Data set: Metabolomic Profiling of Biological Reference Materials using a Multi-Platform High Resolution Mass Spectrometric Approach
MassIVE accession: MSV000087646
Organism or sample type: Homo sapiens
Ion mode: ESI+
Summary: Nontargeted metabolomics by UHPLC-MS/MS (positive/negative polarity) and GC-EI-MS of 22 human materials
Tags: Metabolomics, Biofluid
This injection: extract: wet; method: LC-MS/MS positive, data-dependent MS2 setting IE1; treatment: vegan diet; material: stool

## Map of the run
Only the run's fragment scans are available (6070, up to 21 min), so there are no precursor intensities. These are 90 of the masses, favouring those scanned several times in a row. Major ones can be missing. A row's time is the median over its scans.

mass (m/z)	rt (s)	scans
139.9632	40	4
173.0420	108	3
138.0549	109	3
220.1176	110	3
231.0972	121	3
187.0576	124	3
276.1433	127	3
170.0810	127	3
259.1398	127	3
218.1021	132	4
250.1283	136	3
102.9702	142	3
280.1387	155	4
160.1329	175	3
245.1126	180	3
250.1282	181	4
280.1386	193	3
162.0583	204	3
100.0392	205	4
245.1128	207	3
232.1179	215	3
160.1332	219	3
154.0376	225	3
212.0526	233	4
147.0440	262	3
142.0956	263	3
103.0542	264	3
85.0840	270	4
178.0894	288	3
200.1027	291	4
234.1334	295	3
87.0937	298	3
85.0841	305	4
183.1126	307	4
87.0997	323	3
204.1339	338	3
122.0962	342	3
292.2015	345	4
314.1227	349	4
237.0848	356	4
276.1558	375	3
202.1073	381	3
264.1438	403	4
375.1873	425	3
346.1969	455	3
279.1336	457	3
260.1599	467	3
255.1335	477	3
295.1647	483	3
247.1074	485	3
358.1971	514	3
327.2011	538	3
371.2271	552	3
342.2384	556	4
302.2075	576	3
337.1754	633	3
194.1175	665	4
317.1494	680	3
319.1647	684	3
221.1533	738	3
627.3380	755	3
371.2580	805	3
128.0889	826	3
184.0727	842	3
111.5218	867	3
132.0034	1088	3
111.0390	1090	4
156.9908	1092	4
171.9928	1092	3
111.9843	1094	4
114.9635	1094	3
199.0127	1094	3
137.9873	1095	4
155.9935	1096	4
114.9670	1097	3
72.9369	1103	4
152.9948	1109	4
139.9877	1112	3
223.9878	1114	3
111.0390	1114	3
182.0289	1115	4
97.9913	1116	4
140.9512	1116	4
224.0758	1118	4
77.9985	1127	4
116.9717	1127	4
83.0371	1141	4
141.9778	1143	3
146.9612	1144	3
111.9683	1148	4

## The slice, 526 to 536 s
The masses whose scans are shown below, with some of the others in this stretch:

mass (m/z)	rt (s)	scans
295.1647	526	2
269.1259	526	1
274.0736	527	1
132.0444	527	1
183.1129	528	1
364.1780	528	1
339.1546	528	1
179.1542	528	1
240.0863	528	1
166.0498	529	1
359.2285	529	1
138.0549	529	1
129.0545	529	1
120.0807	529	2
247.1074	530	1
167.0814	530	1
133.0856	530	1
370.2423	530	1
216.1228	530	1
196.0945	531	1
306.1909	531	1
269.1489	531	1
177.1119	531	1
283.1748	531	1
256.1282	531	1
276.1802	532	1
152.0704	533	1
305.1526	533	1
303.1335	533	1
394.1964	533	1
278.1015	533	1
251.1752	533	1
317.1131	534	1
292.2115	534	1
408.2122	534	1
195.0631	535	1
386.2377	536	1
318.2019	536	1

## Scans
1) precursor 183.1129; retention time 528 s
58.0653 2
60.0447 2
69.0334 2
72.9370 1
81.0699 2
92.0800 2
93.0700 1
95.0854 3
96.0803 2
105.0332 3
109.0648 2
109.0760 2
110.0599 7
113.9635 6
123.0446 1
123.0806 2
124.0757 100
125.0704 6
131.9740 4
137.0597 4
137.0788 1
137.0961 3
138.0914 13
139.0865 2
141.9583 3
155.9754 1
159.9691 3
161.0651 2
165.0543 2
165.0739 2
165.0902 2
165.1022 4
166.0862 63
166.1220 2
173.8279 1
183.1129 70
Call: Ion formula C9H15N2O2+; adduct and structure open.
Assigned peaks:
183.1129 C9H15N2O2+ (precursor)
166.0862 C9H12NO2+ loss of NH3
165.1022 C9H13N2O+ loss of H2O
138.0914 C8H12NO+ loss of CH3NO
125.0704 C6H9N2O+ loss of C3H6O
124.0757 C7H10NO+ loss of C2H5NO
110.0599 C6H8NO+ loss of C3H7NO

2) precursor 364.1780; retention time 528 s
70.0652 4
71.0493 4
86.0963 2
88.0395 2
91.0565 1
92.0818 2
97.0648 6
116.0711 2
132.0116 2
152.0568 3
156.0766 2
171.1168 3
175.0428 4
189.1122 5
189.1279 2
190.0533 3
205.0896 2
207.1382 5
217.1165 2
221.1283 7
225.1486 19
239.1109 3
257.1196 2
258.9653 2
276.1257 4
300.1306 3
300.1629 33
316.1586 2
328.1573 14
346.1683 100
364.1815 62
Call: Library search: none. Ranked ion formulas (unconfirmed): C16H30NO6S+, score 0.44; C18H27N3O3P+, score 0.15. Precursor loses H2O to 346.1683, 2 H2O to 328.1573, CH2O2 + H2O to 300.1629. Fragments with one fitting formula: 97.0648 C6H9O+.

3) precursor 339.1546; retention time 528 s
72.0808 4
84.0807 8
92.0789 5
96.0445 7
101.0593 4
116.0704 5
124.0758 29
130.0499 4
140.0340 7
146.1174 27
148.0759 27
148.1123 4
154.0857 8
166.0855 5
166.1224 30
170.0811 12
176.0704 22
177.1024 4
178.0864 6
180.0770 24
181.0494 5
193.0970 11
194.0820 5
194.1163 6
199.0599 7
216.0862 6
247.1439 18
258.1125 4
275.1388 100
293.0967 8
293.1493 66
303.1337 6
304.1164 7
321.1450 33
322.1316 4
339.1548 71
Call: Likely formula C16H22N2O6 ([M+H]+, ion C16H23N2O6+). Class: Carboxylic acids and derivatives.
Assigned peaks:
339.1548 C16H23N2O6+ (precursor)
321.1450 C16H21N2O5+ loss of H2O
303.1337 C16H19N2O4+ loss of 2 H2O
293.1493 C15H21N2O4+ loss of CH2O2
275.1388 C15H19N2O3+ loss of CH2O2 + H2O
247.1439 C14H19N2O2+ loss of C2H4O4
216.0862 C9H14NO5+
199.0599 C9H11O5+
194.0820 C10H12NO3+
193.0970 C10H13N2O2+
181.0494 C9H9O4+
178.0864 C10H12NO2+
177.1024 C10H13N2O+
176.0704 C10H10NO2+
170.0811 C8H12NO3+
166.1224 C10H16NO+
166.0855 C9H12NO2+
154.0857 C8H12NO2+
148.1123 C10H14N+
148.0759 C9H10NO+
146.1174 C7H16NO2+
140.0340 C6H6NO3+
124.0758 C7H10NO+
116.0704 C5H10NO2+
101.0593 C5H9O2+
96.0445 C5H6NO+
84.0807 C5H10N+
72.0808 C4H10N+

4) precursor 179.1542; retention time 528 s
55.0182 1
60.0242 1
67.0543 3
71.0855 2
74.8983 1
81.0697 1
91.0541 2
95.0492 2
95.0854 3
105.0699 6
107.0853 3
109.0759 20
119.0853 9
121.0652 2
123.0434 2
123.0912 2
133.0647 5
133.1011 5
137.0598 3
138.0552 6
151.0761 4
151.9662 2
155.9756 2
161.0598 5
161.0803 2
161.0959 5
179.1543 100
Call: Likely formula C11H18N2 ([M+H]+, ion C11H19N2+).
Assigned peaks:
179.1543 C11H19N2+ (precursor)
133.1011 C10H13+ loss of CH6N2
123.0912 C7H11N2+ loss of C4H8
119.0853 C9H11+ loss of C2H8N2
109.0759 C6H9N2+ loss of C5H10
107.0853 C8H11+ loss of C3H8N2
105.0699 C8H9+ loss of C3H10N2
95.0854 C7H11+ loss of C4H8N2
91.0541 C7H7+ loss of C4H12N2
81.0697 C6H9+ loss of C5H10N2
71.0855 C5H11+
67.0543 C5H7+

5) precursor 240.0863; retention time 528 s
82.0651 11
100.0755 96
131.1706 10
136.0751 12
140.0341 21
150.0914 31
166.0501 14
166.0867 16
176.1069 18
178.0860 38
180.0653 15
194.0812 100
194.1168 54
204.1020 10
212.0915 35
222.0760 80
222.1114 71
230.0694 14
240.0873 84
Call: Ion formula C11H14NO5+; adduct and structure open.
Chance of each structure for C11H13NO5 [M+H]+:
3-methyl-2-[(6-oxopyran-3-carbonyl)amino]butanoic acid, CC(C)C(NC(=O)c1ccc(=O)oc1)C(=O)O (0.10)
other (0.90)
Assigned peaks:
240.0873 C11H14NO5+ (precursor)
222.0760 C11H12NO4+ loss of H2O
212.0915 C10H14NO4+ loss of CO
194.0812 C10H12NO3+ loss of CH2O2
180.0653 C9H10NO3+ loss of C2H4O2
178.0860 C10H12NO2+ loss of CH2O3
166.0867 C9H12NO2+ loss of C2H2O3
166.0501 C8H8NO3+ loss of C3H6O2
150.0914 C9H12NO+ loss of C2H2O4
140.0341 C6H6NO3+
136.0751 C8H10NO+
100.0755 C5H10NO+
82.0651 C5H8N+

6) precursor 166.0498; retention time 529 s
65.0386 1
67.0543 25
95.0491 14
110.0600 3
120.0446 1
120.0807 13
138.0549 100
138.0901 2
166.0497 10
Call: Ion formula C8H8NO3+; adduct and structure open.
Assigned peaks:
166.0497 C8H8NO3+ (precursor)
138.0549 C7H8NO2+ loss of CO
95.0491 C6H7O+ loss of C2HNO2
67.0543 C5H7+ loss of C3HNO3

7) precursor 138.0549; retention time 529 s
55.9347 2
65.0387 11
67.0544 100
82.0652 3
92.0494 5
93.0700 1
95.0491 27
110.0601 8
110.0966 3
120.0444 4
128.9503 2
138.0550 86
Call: Ion formula C7H8NO2+; adduct and structure open.
Assigned peaks:
138.0550 C7H8NO2+ (precursor)
120.0444 C7H6NO+ loss of H2O
110.0601 C6H8NO+ loss of CO
95.0491 C6H7O+ loss of HNCO
92.0494 C6H6N+ loss of CH2O2
67.0544 C5H7+ loss of C2HNO2
65.0387 C5H5+ loss of C2H3NO2

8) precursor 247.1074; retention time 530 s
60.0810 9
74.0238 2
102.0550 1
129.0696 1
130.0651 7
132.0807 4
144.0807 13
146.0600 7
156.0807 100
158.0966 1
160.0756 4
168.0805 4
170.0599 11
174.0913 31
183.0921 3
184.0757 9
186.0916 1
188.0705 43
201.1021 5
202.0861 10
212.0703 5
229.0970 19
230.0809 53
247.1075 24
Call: Likely formula C13H14N2O3 ([M+H]+, ion C13H15N2O3+).
Chance of each structure for C13H14N2O3 [M+H]+:
O=C(O)C1Cc2c([nH]c3ccccc23)C(CO)N1 (0.43)
2-amino-5-(1H-indol-3-yl)-4-oxopentanoic acid, NC(CC(=O)Cc1c[nH]c2ccccc12)C(=O)O (0.04)
other (0.53)
Assigned peaks:
247.1075 C13H15N2O3+ (precursor)
230.0809 C13H12NO3+ loss of NH3
229.0970 C13H13N2O2+ loss of H2O
212.0703 C13H10NO2+ loss of H2O + NH3
202.0861 C12H12NO2+ loss of CH3NO
201.1021 C12H13N2O+ loss of CH2O2
188.0705 C11H10NO2+ loss of C2H5NO
184.0757 C12H10NO+ loss of CH5NO2
174.0913 C11H12NO+ loss of C2H3NO2
170.0599 C11H8NO+ loss of C2H7NO2
168.0805 C12H10N+ loss of CH5NO3
160.0756 C10H10NO+ loss of C3H5NO2
156.0807 C11H10N+ loss of C2H5NO3
146.0600 C9H8NO+
144.0807 C10H10N+
132.0807 C9H10N+
130.0651 C9H8N+
60.0810 C3H10N+

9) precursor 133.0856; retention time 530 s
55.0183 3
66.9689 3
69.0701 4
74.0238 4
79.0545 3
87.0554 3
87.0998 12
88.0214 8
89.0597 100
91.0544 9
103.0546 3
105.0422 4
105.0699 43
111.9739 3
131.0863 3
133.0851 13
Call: Ion formula C6H13O3+; adduct and structure open. May be an in-source fragment.
Assigned peaks:
133.0851 C6H13O3+ (precursor)
89.0597 C4H9O2+ loss of C2H4O

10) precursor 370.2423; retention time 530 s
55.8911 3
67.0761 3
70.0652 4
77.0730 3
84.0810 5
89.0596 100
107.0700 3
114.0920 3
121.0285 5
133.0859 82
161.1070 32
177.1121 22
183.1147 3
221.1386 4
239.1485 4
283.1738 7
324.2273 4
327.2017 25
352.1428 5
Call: Likely formula C8H16O4 ([2M+NH4]+, ion C16H36NO8+). This ion alone may not settle the call.
Assigned peaks:
327.2017 C14H31O8+ loss of C2H5N
177.1121 C8H17O4+
133.0859 C6H13O3+
121.0285 C7H5O2+
89.0596 C4H9O2+
84.0810 C5H10N+

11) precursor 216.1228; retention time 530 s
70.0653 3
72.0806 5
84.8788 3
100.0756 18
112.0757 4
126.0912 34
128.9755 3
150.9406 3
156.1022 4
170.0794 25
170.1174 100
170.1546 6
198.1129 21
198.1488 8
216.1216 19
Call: Likely formula C10H17NO4 ([M+H]+, ion C10H18NO4+).
Assigned peaks:
216.1216 C10H18NO4+ (precursor)
198.1129 C10H16NO3+ loss of H2O
170.1174 C9H16NO2+ loss of CH2O2
156.1022 C8H14NO2+ loss of C2H4O2
126.0912 C7H12NO+ loss of C3H6O3
100.0756 C5H10NO+
72.0806 C4H10N+

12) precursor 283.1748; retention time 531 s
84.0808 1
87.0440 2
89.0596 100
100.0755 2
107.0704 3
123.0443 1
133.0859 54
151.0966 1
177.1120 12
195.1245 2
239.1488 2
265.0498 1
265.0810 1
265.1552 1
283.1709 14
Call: [M+H]+ of Hexaethylene glycol (C12H26O7); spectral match. C(COCCOCCOCCO)OCCOCCO.
Assigned peaks:
239.1488 C10H23O6+ loss of C2H4O
177.1120 C8H17O4+ (*CCOCCOCCOCCO)
151.0966 C6H15O4+ (*OCCOCCOCCO)
133.0859 C6H13O3+ (*CCOCCOCCO)
89.0596 C4H9O2+ (*CCOCCO)
87.0440 C4H7O2+

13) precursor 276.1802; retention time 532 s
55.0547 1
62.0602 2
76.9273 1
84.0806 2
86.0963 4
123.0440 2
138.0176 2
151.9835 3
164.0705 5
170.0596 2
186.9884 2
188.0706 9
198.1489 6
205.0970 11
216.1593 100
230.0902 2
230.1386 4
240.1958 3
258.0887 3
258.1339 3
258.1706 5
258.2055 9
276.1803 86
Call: Best ion formula, uncertain: C13H26NO5+. This ion alone may not settle the call.
Assigned peaks:
276.1803 C13H26NO5+ (precursor)
258.1706 C13H24NO4+ loss of H2O
230.1386 C11H20NO4+ loss of C2H6O
216.1593 C11H22NO3+ loss of C2H4O2
198.1489 C11H20NO2+ loss of C2H6O3

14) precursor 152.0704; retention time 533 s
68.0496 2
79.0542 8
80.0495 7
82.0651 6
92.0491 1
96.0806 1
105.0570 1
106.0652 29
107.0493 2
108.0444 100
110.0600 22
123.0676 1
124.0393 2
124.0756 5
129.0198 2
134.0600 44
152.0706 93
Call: Ion formula C8H10NO2+; adduct and structure open.
Assigned peaks:
152.0706 C8H10NO2+ (precursor)
134.0600 C8H8NO+ loss of H2O
124.0756 C7H10NO+ loss of CO
110.0600 C6H8NO+ loss of C2H2O
108.0444 C6H6NO+ loss of C2H4O
106.0652 C7H8N+ loss of CH2O2
82.0651 C5H8N+ loss of C3H2O2
80.0495 C5H6N+ loss of C3H4O2
79.0542 C6H7+ loss of C2H3NO2

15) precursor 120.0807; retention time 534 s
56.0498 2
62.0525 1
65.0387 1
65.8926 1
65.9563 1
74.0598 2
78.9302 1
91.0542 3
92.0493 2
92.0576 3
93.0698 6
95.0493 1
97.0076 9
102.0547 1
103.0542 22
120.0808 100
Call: Ion formula C8H10N+; adduct and structure open. Class: Organonitrogen compounds.
Assigned peaks:
120.0808 C8H10N+ (precursor)
103.0542 C8H7+ loss of NH3
93.0698 C7H9+ loss of HCN
92.0493 C6H6N+ loss of C2H4
91.0542 C7H7+ loss of CH3N
65.0387 C5H5+ loss of C3H5N
56.0498 C3H6N+ loss of C5H4

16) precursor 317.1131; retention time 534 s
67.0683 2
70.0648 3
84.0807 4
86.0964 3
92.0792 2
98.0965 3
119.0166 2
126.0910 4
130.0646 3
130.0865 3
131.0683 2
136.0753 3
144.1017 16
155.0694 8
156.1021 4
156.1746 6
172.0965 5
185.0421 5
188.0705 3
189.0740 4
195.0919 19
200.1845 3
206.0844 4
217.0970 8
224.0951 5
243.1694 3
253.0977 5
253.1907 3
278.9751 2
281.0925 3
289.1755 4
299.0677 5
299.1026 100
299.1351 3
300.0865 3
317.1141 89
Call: Best ion formula, uncertain: C16H17N2O5+. The call may need more than this one scan.
Chance of each structure for C16H16N2O5 [M+H]+:
NC(Cc1ccc(O)cc1)C(=O)Nc1ccc(O)c(C(=O)O)c1 (in silico) (0.12)
other (0.88)
Assigned peaks:
317.1141 C16H17N2O5+ (precursor)
299.1026 C16H15N2O4+ loss of H2O
253.0977 C15H13N2O2+ loss of CH2O2 + H2O
217.0970 C12H13N2O2+
195.0919 C13H11N2+
155.0694 C8H11O3+

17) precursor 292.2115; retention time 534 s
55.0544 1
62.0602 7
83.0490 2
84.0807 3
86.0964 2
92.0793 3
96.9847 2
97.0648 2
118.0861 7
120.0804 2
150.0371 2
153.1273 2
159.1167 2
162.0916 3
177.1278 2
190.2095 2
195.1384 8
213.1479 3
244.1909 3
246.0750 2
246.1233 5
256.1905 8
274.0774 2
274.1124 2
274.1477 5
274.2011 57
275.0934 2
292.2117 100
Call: Best ion formula, uncertain: C14H30NO5+. The call may need more than this one scan.
Assigned peaks:
292.2117 C14H30NO5+ (precursor)
274.2011 C14H28NO4+ loss of H2O
256.1905 C14H26NO3+ loss of 2 H2O
244.1909 C13H26NO3+ loss of CH4O2
213.1479 C12H21O3+
195.1384 C12H19O2+

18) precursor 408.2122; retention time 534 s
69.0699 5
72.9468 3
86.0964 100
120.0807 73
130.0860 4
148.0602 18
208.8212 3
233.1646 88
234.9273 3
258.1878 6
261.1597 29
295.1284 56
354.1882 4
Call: Likely formula C20H29N3O6 ([M+H]+, ion C20H30N3O6+). Class: Polypeptides.
Chance of each structure for C20H29N3O6 [M+H]+:
Leu-Phe-Glu, CC(C)CC(N)C(=O)NC(Cc1ccccc1)C(=O)NC(CCC(=O)O)C(=O)O (0.28)
Ile-Phe-Glu, CCC(C)C(N)C(=O)NC(Cc1ccccc1)C(=O)NC(CCC(=O)O)C(=O)O (0.17)
other (0.55)
Assigned peaks:
295.1284 C14H19N2O5+
261.1597 C15H21N2O2+
233.1646 C14H21N2O+
148.0602 C5H10NO4+
120.0807 C8H10N+
86.0964 C5H12N+
69.0699 C5H9+

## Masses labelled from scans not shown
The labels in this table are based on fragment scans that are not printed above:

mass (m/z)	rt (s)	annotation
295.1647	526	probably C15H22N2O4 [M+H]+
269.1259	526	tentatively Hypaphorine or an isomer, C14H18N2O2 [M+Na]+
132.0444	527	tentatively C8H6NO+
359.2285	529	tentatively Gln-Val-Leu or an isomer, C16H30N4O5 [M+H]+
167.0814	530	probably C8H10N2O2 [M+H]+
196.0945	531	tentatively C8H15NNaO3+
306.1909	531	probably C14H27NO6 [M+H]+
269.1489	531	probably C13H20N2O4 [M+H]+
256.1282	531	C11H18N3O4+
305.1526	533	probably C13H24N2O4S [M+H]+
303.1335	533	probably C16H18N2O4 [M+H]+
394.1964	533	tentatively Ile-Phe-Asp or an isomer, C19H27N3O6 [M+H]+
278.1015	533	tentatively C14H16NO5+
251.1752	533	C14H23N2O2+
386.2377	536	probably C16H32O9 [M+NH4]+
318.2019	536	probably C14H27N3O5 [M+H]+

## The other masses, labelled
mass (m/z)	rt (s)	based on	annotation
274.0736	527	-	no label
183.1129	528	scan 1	C9H15N2O2+
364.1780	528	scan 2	no label
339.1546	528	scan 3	probably C16H22N2O6 [M+H]+
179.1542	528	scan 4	probably C11H18N2 [M+H]+
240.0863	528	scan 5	C11H14NO5+
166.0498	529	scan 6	C8H8NO3+
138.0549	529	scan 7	C7H8NO2+
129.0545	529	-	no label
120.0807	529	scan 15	C8H10N+
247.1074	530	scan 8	probably C13H14N2O3 [M+H]+
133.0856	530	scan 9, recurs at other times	C6H13O3+ (perhaps background, or a peak's tail)
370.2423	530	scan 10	probably C8H16O4 [2M+NH4]+
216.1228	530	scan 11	probably C10H17NO4 [M+H]+
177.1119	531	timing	probably [M+H]+ of the molecule that gives 370.2423 (C8H16O4)
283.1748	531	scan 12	putatively Hexaethylene glycol, C12H26O7 [M+H]+, usually a lab contaminant
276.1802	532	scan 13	tentatively C13H26NO5+
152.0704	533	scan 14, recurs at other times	C8H10NO2+ (perhaps background, or a peak's tail)
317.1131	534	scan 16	tentatively C16H17N2O5+
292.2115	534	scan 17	tentatively C14H30NO5+
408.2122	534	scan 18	probably C20H29N3O6 [M+H]+
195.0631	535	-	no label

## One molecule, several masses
- At 530 s, 2 masses probably come from one molecule, C8H16O4: 370.2423 [2M+NH4]+ and 177.1119 [M+H]+.